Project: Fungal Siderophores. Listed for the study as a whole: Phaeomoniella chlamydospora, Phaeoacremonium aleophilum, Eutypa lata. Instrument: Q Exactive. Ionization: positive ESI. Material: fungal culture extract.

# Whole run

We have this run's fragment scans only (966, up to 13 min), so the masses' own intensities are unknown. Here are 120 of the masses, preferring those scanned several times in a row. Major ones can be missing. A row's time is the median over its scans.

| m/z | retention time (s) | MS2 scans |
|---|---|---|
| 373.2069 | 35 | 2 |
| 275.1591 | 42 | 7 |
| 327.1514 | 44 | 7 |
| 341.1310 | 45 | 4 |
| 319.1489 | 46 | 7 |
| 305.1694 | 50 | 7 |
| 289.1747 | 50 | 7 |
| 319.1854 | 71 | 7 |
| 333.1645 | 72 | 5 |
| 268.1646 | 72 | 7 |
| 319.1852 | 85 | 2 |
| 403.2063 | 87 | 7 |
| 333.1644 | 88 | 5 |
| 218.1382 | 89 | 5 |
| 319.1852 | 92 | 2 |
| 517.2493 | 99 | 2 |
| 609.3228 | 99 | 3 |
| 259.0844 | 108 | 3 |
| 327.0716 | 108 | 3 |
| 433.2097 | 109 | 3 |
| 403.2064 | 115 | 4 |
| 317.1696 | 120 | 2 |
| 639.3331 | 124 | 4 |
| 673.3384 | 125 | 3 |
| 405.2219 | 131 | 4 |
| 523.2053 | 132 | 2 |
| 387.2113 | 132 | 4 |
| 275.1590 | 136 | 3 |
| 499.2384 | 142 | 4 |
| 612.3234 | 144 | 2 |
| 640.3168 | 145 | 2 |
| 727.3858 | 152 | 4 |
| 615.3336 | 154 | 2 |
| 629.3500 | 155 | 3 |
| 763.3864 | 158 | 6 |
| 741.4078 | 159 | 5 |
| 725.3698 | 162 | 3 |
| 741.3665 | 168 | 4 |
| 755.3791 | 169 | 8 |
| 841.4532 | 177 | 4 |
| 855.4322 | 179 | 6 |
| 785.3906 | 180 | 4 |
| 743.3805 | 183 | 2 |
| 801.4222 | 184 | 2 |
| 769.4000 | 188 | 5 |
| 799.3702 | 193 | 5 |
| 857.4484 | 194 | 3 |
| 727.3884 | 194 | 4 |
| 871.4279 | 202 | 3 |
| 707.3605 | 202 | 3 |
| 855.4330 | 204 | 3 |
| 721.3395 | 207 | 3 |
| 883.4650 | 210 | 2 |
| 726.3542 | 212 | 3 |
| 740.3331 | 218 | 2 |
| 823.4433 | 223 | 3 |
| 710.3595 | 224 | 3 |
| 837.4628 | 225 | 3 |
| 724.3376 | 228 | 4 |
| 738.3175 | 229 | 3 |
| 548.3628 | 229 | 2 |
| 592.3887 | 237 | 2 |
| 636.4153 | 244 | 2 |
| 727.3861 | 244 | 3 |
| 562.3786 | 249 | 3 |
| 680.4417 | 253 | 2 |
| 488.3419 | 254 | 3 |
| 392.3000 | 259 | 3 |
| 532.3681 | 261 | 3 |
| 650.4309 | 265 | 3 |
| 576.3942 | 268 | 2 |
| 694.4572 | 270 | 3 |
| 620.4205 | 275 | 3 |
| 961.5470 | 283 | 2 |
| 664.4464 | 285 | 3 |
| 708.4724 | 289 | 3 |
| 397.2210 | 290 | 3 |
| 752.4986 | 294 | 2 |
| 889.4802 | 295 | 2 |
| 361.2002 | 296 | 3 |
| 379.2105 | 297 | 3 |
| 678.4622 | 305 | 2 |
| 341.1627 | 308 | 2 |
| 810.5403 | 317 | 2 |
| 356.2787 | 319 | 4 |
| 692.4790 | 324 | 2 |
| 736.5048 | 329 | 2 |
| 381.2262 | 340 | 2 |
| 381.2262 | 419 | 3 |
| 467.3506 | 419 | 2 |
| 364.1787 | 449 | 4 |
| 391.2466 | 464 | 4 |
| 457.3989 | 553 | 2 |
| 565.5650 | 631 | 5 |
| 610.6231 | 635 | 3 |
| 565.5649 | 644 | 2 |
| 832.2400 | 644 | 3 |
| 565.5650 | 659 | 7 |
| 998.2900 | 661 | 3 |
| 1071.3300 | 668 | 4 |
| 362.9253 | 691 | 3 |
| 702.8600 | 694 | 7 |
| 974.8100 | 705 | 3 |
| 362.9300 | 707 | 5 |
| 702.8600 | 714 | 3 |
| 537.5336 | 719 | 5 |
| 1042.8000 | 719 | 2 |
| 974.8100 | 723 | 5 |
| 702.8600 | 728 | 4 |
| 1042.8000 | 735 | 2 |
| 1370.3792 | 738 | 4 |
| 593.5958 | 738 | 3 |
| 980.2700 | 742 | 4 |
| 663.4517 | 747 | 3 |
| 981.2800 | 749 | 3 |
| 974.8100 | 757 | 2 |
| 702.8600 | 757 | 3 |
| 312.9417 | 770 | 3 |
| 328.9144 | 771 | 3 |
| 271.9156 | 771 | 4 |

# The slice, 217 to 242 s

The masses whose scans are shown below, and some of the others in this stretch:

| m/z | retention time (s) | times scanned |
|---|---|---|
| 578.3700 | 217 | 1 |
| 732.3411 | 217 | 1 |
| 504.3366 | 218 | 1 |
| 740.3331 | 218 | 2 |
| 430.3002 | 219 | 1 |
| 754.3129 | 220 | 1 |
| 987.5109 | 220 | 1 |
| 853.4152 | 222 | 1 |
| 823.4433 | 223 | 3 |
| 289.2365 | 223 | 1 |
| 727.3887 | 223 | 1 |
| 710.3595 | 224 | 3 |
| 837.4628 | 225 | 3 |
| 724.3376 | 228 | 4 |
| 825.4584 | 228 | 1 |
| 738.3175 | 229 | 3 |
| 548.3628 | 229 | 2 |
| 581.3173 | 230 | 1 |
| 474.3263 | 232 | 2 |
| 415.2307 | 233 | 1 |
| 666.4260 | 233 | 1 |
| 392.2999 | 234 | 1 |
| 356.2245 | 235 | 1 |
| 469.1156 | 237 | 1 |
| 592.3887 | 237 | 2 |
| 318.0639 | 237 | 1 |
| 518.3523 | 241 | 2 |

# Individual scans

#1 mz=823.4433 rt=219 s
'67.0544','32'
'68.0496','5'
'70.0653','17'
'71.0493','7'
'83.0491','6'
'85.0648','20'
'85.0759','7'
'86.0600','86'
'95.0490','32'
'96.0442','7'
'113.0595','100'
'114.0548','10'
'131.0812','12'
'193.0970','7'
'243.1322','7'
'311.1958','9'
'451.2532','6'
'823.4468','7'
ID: Small ions: 131.0812 C5H11N2O2+, 114.0548 C5H8NO2+, 113.0595 C6H9O2+, 96.0442 C5H6NO+, 95.0490 C6H7O+, 86.0600 C4H8NO+, 85.0759 C4H9N2+, 85.0648 C5H9O+, 83.0491 C5H7O+, 71.0493 C4H7O+, 70.0653 C4H8N+, 67.0544 C5H7+. Often a marker: 70.0653 (proline immonium); isomers are possible.

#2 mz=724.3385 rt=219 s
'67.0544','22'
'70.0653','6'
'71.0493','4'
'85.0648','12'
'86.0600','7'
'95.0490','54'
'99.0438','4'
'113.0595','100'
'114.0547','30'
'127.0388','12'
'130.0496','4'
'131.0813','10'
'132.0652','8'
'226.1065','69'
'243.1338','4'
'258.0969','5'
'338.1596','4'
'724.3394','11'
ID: Ion formula probably C33H50N5O13+. Another ion of the same compound would help confirm this.
Assigned peaks:
- 724.3394: C33H50N5O13+ precursor
- 226.1065: C11H16NO4+
- 132.0652: C5H10NO3+
- 131.0813: C5H11N2O2+
- 130.0496: C5H8NO3+
- 127.0388: C6H7O3+
- 114.0547: C5H8NO2+
- 113.0595: C6H9O2+
- 99.0438: C5H7O2+
- 95.0490: C6H7O+
- 86.0600: C4H8NO+
- 85.0648: C5H9O+
- 70.0653: C4H8N+
- 67.0544: C5H7+

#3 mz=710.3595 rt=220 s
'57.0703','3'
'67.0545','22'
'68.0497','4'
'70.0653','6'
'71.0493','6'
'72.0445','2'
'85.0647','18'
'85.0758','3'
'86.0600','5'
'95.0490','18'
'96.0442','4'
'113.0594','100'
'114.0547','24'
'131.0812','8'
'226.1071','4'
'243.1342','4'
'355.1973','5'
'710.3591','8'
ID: Level 3: related to the [M+H]+ ion of desferricoprogen B, CC(=CC(=O)N(O)CCCC(N)C(=O)OCCC(C)=CC(=O)N(O)CCCC1NC(=O)C(CCCN(O)C(=O)C=C(C)CCO)NC1=O)CCO, with -H3N (-17.0265 Da). (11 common, 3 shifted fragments) That gives C33H52N5O12+. Reads as ammonia lost, in the source or from an ammonium adduct. The link is tentative.
Assigned peaks:
- 710.3591: C33H52N5O12+ precursor
- 355.1973: C16H27N4O5+
- 243.1342: C11H19N2O4+
- 226.1071: C11H16NO4+
- 131.0812: C5H11N2O2+
- 114.0547: C5H8NO2+
- 113.0594: C6H9O2+
- 96.0442: C5H6NO+
- 95.0490: C6H7O+
- 86.0600: C4H8NO+
- 85.0758: C4H9N2+
- 85.0647: C5H9O+
- 71.0493: C4H7O+
- 70.0653: C4H8N+
- 68.0497: C4H6N+
- 67.0545: C5H7+
- 57.0703: C4H9+

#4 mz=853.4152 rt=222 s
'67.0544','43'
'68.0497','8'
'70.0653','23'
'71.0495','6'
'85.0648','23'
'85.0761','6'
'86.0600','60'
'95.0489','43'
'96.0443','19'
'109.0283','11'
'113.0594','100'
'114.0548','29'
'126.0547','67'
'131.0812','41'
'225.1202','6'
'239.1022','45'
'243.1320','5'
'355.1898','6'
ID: Small ions: 131.0812 C5H11N2O2+, 126.0547 C6H8NO2+, 114.0548 C5H8NO2+, 113.0594 C6H9O2+, 109.0283 C6H5O2+, 96.0443 C5H6NO+, 95.0489 C6H7O+, 86.0600 C4H8NO+, 85.0761 C4H9N2+, 85.0648 C5H9O+, 71.0495 C4H7O+, 70.0653 C4H8N+, 68.0497 C4H6N+, 67.0544 C5H7+. Often a marker: 70.0653 (proline immonium); isomers are possible.

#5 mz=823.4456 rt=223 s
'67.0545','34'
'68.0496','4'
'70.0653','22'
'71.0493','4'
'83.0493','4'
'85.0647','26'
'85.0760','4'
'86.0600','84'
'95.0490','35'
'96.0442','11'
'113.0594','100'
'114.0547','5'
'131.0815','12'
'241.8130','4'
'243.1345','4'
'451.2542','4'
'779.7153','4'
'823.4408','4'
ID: Small ions: 131.0815 C5H11N2O2+, 114.0547 C5H8NO2+, 113.0594 C6H9O2+, 96.0442 C5H6NO+, 95.0490 C6H7O+, 86.0600 C4H8NO+, 85.0647 C5H9O+, 70.0653 C4H8N+, 67.0545 C5H7+. Often a marker: 70.0653 (proline immonium); isomers are possible.

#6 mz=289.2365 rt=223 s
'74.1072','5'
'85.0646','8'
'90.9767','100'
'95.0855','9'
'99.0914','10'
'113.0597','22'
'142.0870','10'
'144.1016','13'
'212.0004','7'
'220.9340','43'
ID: Small ions: 99.0914 C5H11N2+, 85.0646 C5H9O+.

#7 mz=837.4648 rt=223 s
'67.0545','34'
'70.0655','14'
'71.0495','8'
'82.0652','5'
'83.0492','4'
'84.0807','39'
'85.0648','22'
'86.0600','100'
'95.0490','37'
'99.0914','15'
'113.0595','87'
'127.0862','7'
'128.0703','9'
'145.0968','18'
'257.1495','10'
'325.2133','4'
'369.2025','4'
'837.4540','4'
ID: Small ions: 145.0968 C6H13N2O2+, 128.0703 C6H10NO2+, 127.0862 C6H11N2O+, 113.0595 C6H9O2+, 99.0914 C5H11N2+, 95.0490 C6H7O+, 86.0600 C4H8NO+, 85.0648 C5H9O+, 84.0807 C5H10N+, 71.0495 C4H7O+, 70.0655 C4H8N+, 67.0545 C5H7+. Often a marker: 84.0807 (lysine or pipecolate immonium); isomers are possible.

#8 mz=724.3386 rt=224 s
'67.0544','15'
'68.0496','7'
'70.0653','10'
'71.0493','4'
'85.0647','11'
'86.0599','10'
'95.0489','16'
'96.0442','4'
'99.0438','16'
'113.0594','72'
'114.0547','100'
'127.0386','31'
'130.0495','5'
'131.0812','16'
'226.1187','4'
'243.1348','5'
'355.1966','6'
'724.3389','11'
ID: Small ions: 131.0812 C5H11N2O2+, 127.0386 C6H7O3+, 114.0547 C5H8NO2+, 113.0594 C6H9O2+, 99.0438 C5H7O2+, 95.0489 C6H7O+, 86.0599 C4H8NO+, 85.0647 C5H9O+, 70.0653 C4H8N+, 68.0496 C4H6N+, 67.0544 C5H7+. Tentative formulas, best first: C33H50N5O13+ 0.13.

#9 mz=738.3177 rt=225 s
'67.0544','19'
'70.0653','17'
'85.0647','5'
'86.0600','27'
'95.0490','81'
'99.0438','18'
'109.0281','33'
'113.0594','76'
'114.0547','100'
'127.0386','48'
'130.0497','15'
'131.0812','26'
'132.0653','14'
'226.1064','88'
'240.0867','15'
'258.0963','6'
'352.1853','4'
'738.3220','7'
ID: Small ions: 132.0653 C5H10NO3+, 131.0812 C5H11N2O2+, 130.0497 C5H8NO3+, 127.0386 C6H7O3+, 114.0547 C5H8NO2+, 113.0594 C6H9O2+, 109.0281 C6H5O2+, 99.0438 C5H7O2+, 95.0490 C6H7O+, 86.0600 C4H8NO+, 70.0653 C4H8N+, 67.0544 C5H7+. Often a marker: 70.0653 (proline immonium); isomers are possible.

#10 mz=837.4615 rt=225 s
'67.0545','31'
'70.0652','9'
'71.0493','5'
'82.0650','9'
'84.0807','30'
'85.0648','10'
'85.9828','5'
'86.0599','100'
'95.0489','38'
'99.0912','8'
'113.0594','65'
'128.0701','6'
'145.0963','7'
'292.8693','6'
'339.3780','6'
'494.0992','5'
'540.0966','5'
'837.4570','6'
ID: Small ions: 145.0963 C6H13N2O2+, 128.0701 C6H10NO2+, 113.0594 C6H9O2+, 99.0912 C5H11N2+, 95.0489 C6H7O+, 86.0599 C4H8NO+, 85.0648 C5H9O+, 84.0807 C5H10N+, 82.0650 C5H8N+, 71.0493 C4H7O+, 70.0652 C4H8N+, 67.0545 C5H7+. Often a marker: 84.0807 (lysine or pipecolate immonium); isomers are possible.

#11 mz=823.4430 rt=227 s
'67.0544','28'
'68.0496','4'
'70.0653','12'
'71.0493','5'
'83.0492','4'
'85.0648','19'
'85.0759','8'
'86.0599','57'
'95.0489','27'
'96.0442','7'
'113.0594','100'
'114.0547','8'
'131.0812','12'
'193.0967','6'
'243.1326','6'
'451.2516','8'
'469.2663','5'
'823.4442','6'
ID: Small ions: 131.0812 C5H11N2O2+, 114.0547 C5H8NO2+, 113.0594 C6H9O2+, 96.0442 C5H6NO+, 95.0489 C6H7O+, 86.0599 C4H8NO+, 85.0759 C4H9N2+, 85.0648 C5H9O+, 70.0653 C4H8N+, 67.0544 C5H7+.

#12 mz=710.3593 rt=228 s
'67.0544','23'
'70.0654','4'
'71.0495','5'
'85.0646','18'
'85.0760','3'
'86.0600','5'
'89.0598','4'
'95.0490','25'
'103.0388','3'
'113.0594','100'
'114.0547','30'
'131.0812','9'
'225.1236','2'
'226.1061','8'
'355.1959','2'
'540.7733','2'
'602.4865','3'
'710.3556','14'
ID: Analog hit: desferricoprogen B | CC(=CC(=O)N(O)CCCC(N)C(=O)OCCC(C)=CC(=O)N(O)CCCC1NC(=O)C(CCCN(O)C(=O)C=C(C)CCO)NC1=O)CCO | [M+H]+ | delta -17.0265 | -H3N. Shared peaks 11, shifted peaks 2. Ion formula C33H52N5O12+. Reads as ammonia lost, in the source or from an ammonium adduct. The formula is firmer than the structure.
Assigned peaks:
- 710.3556: C33H52N5O12+ precursor
- 226.1061: C11H16NO4+
- 225.1236: C11H17N2O3+
- 131.0812: C5H11N2O2+
- 114.0547: C5H8NO2+
- 113.0594: C6H9O2+
- 95.0490: C6H7O+
- 86.0600: C4H8NO+
- 85.0760: C4H9N2+
- 85.0646: C5H9O+
- 71.0495: C4H7O+
- 70.0654: C4H8N+
- 67.0544: C5H7+

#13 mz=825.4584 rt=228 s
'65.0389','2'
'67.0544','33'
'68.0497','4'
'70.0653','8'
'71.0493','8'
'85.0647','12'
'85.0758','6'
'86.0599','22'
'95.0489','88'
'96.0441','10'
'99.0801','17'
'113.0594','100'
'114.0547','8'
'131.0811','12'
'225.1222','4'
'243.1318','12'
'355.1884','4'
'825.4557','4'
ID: Small ions: 131.0811 C5H11N2O2+, 114.0547 C5H8NO2+, 113.0594 C6H9O2+, 99.0801 C6H11O+, 96.0441 C5H6NO+, 95.0489 C6H7O+, 86.0599 C4H8NO+, 85.0758 C4H9N2+, 85.0647 C5H9O+, 71.0493 C4H7O+, 70.0653 C4H8N+, 67.0544 C5H7+.

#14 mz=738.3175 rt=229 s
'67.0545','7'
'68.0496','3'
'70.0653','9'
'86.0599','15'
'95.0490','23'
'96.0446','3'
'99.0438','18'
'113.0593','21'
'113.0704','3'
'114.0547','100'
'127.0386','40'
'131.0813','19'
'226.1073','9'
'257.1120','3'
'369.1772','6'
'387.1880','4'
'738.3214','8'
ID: Small ions: 131.0813 C5H11N2O2+, 127.0386 C6H7O3+, 114.0547 C5H8NO2+, 113.0593 C6H9O2+, 99.0438 C5H7O2+, 95.0490 C6H7O+, 86.0599 C4H8NO+, 70.0653 C4H8N+, 67.0545 C5H7+.

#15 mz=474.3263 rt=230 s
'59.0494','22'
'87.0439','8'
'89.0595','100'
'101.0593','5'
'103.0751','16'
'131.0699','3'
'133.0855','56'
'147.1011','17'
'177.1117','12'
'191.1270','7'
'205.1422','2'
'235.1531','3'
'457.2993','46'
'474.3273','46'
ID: Likely formula C21H44O10 ([M+NH4]+, ion C21H48NO10+). Likely class: Organooxygen compounds.
Assigned peaks:
- 474.3273: C21H48NO10+ precursor
- 457.2993: C21H45O10+
- 191.1270: C9H19O4+
- 177.1117: C8H17O4+
- 147.1011: C7H15O3+
- 133.0855: C6H13O3+
- 103.0751: C5H11O2+
- 101.0593: C5H9O2+
- 89.0595: C4H9O2+
- 87.0439: C4H7O2+
- 59.0494: C3H7O+
Chance of each structure for C21H44O10 [M+NH4]+:
- CCOCCOCCOCCOCCOCCOCCOCCOCCOCCOC: 12%
- other: 88%

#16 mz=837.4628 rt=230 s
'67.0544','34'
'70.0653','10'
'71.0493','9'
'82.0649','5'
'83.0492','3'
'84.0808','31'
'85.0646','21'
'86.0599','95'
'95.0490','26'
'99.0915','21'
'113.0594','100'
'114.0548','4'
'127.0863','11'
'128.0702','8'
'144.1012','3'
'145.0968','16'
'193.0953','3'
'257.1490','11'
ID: Small ions: 145.0968 C6H13N2O2+, 128.0702 C6H10NO2+, 127.0863 C6H11N2O+, 113.0594 C6H9O2+, 99.0915 C5H11N2+, 95.0490 C6H7O+, 86.0599 C4H8NO+, 85.0646 C5H9O+, 84.0808 C5H10N+, 71.0493 C4H7O+, 70.0653 C4H8N+, 67.0544 C5H7+. Often a marker: 84.0808 (lysine or pipecolate immonium); isomers are possible.

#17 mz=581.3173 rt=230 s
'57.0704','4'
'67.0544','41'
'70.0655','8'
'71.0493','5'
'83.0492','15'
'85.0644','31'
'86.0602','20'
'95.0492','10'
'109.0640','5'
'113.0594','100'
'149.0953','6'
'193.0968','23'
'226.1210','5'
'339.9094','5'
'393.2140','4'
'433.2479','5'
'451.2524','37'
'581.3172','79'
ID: Small ions: 113.0594 C6H9O2+, 95.0492 C6H7O+, 86.0602 C4H8NO+, 85.0644 C5H9O+, 83.0492 C5H7O+, 70.0655 C4H8N+, 67.0544 C5H7+.

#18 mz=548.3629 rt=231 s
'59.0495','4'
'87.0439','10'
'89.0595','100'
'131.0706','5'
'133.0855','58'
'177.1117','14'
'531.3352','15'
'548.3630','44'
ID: Likely formula C24H50O12 ([M+NH4]+, ion C24H54NO12+). Likely class: Organooxygen compounds.
Assigned peaks:
- 548.3630: C24H54NO12+ precursor
- 531.3352: C24H51O12+
- 177.1117: C8H17O4+
- 133.0855: C6H13O3+
- 131.0706: C6H11O3+
- 89.0595: C4H9O2+
- 87.0439: C4H7O2+
Chance of each structure for C24H50O12 [M+NH4]+:
- CCOCCOCCOCCOCCOCCOCCOCCOCCOCCOCCOCCO (in silico): 13%
- other: 87%

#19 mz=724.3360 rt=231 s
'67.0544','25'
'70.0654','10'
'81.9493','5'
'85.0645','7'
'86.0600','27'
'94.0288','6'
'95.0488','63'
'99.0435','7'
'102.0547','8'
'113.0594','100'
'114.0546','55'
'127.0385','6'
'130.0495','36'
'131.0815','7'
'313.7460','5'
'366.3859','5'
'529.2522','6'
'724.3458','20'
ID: Tentative formulas, best first: C32H54NO17+ 0.70; C45H46N3O6+ 0.11. Assuming C32H54NO17+: fragments: 127.0385 C6H7O3+, 113.0594 C6H9O2+, 99.0435 C5H7O2+, 95.0488 C6H7O+, 85.0645 C5H9O+, 67.0544 C5H7+.

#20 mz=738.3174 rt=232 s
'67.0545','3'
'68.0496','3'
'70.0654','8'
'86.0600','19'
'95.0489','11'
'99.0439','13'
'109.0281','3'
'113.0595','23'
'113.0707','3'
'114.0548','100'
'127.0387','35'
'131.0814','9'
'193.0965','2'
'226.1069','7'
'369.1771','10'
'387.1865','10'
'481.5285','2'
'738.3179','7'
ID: Small ions: 131.0814 C5H11N2O2+, 127.0387 C6H7O3+, 114.0548 C5H8NO2+, 113.0595 C6H9O2+, 99.0439 C5H7O2+, 95.0489 C6H7O+, 86.0600 C4H8NO+, 70.0654 C4H8N+.

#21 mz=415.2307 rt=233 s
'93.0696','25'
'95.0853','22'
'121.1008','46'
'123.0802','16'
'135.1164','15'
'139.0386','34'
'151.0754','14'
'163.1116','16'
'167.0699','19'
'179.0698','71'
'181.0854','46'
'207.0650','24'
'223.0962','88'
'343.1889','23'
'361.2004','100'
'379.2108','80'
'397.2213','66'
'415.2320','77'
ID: Likely formula C21H34O8 ([M+H]+, ion C21H35O8+).
Assigned peaks:
- 415.2320: C21H35O8+ precursor
- 397.2213: C21H33O7+
- 379.2108: C21H31O6+
- 361.2004: C21H29O5+
- 343.1889: C21H27O4+
- 223.0962: C12H15O4+
- 207.0650: C11H11O4+
- 181.0854: C10H13O3+
- 179.0698: C10H11O3+
- 167.0699: C9H11O3+
- 163.1116: C11H15O+
- 151.0754: C9H11O2+
- 139.0386: C7H7O3+
- 135.1164: C10H15+
- 123.0802: C8H11O+
- 121.1008: C9H13+
- 95.0853: C7H11+
- 93.0696: C7H9+

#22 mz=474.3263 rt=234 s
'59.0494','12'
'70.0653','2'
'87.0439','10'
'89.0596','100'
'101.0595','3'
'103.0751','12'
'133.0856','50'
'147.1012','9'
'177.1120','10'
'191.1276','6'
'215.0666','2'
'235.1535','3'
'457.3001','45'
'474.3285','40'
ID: Likely formula C21H44O10 ([M+NH4]+, ion C21H48NO10+).
Assigned peaks:
- 474.3285: C21H48NO10+ precursor
- 457.3001: C21H45O10+
- 191.1276: C9H19O4+
- 177.1120: C8H17O4+
- 147.1012: C7H15O3+
- 133.0856: C6H13O3+
- 103.0751: C5H11O2+
- 89.0596: C4H9O2+
- 87.0439: C4H7O2+
- 59.0494: C3H7O+
Chance of each structure for C21H44O10 [M+NH4]+:
- CCOCCOCCOCCOCCOCCOCCOCCOCCOCCOC: 12%
- other: 88%

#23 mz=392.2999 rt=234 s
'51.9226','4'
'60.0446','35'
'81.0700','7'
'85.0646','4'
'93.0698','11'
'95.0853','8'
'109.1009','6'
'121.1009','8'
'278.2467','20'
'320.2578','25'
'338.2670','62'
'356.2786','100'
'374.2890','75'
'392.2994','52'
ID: Likely formula C20H41NO6 ([M+H]+, ion C20H42NO6+).
Assigned peaks:
- 392.2994: C20H42NO6+ precursor
- 374.2890: C20H40NO5+
- 356.2786: C20H38NO4+
- 338.2670: C20H36NO3+
- 320.2578: C20H34NO2+
- 278.2467: C18H32NO+
- 121.1009: C9H13+
- 109.1009: C8H13+
- 95.0853: C7H11+
- 93.0698: C7H9+
- 85.0646: C5H9O+
- 81.0700: C6H9+
- 60.0446: C2H6NO+

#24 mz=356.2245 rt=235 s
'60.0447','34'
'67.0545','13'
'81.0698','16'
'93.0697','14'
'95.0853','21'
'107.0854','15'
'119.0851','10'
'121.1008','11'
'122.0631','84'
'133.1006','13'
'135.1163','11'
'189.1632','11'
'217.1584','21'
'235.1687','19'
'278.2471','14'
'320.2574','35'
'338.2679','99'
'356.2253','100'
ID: Small ions: 135.1163 C10H15+, 133.1006 C10H13+, 121.1008 C9H13+, 119.0851 C9H11+, 107.0854 C8H11+, 95.0853 C7H11+, 93.0697 C7H9+, 81.0698 C6H9+, 67.0545 C5H7+, 60.0447 C2H6NO+.

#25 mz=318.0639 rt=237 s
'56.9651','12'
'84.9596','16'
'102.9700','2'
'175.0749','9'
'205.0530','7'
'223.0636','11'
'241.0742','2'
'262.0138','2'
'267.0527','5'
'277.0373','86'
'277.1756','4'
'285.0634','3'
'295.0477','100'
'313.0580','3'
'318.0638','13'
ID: Likely calcium adduct ion: CaC14H16NO5+.

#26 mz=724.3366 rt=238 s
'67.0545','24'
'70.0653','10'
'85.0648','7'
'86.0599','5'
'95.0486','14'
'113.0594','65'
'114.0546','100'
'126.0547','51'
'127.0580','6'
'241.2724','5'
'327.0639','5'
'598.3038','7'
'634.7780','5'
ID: Tentative formulas, best first: C32H54NO17+ 0.89. Assuming C32H54NO17+: peaks explained: 598.3038 C26H48NO14+, 327.0639 C21H11O4+, 113.0594 C6H9O2+, 95.0486 C6H7O+, 85.0648 C5H9O+, 67.0545 C5H7+.

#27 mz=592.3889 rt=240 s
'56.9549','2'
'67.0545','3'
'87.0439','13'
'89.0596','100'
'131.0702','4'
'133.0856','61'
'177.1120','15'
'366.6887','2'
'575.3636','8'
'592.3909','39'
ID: Likely formula C26H54O13 ([M+NH4]+, ion C26H58NO13+).
Assigned peaks:
- 592.3909: C26H58NO13+ precursor
- 575.3636: C26H55O13+
- 177.1120: C8H17O4+
- 133.0856: C6H13O3+
- 89.0596: C4H9O2+
- 87.0439: C4H7O2+

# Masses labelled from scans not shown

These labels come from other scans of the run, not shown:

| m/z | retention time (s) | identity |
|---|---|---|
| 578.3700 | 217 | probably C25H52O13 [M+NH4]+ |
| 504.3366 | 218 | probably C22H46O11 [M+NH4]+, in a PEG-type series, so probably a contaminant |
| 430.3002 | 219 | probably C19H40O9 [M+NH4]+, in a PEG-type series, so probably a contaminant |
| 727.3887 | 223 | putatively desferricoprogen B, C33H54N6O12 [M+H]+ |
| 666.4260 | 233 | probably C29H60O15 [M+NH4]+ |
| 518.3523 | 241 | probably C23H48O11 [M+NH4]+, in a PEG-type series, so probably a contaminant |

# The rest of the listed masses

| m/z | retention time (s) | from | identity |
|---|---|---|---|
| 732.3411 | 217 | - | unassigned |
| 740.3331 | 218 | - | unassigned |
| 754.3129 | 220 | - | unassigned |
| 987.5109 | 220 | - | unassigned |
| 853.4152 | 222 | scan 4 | unassigned |
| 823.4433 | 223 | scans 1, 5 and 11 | unassigned |
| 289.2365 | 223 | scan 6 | unassigned |
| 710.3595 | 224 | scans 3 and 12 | C33H52N5O12+ |
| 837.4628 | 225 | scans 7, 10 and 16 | unassigned |
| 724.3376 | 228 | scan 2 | tentatively C33H50N5O13+ |
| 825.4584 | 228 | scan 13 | unassigned |
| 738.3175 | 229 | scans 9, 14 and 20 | unassigned |
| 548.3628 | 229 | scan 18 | probably C24H50O12 [M+NH4]+, in a PEG-type series, so probably a contaminant |
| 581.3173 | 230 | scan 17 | unassigned |
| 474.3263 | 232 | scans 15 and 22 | probably C21H44O10 [M+NH4]+, in a PEG-type series, so probably a contaminant |
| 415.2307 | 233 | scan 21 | probably C21H34O8 [M+H]+ |
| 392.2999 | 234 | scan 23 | probably C20H41NO6 [M+H]+ |
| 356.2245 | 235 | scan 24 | unassigned |
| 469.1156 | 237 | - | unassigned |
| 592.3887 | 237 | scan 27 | probably C26H54O13 [M+NH4]+, in a PEG-type series, so probably a contaminant |
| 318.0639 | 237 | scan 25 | probably a calcium adduct ion |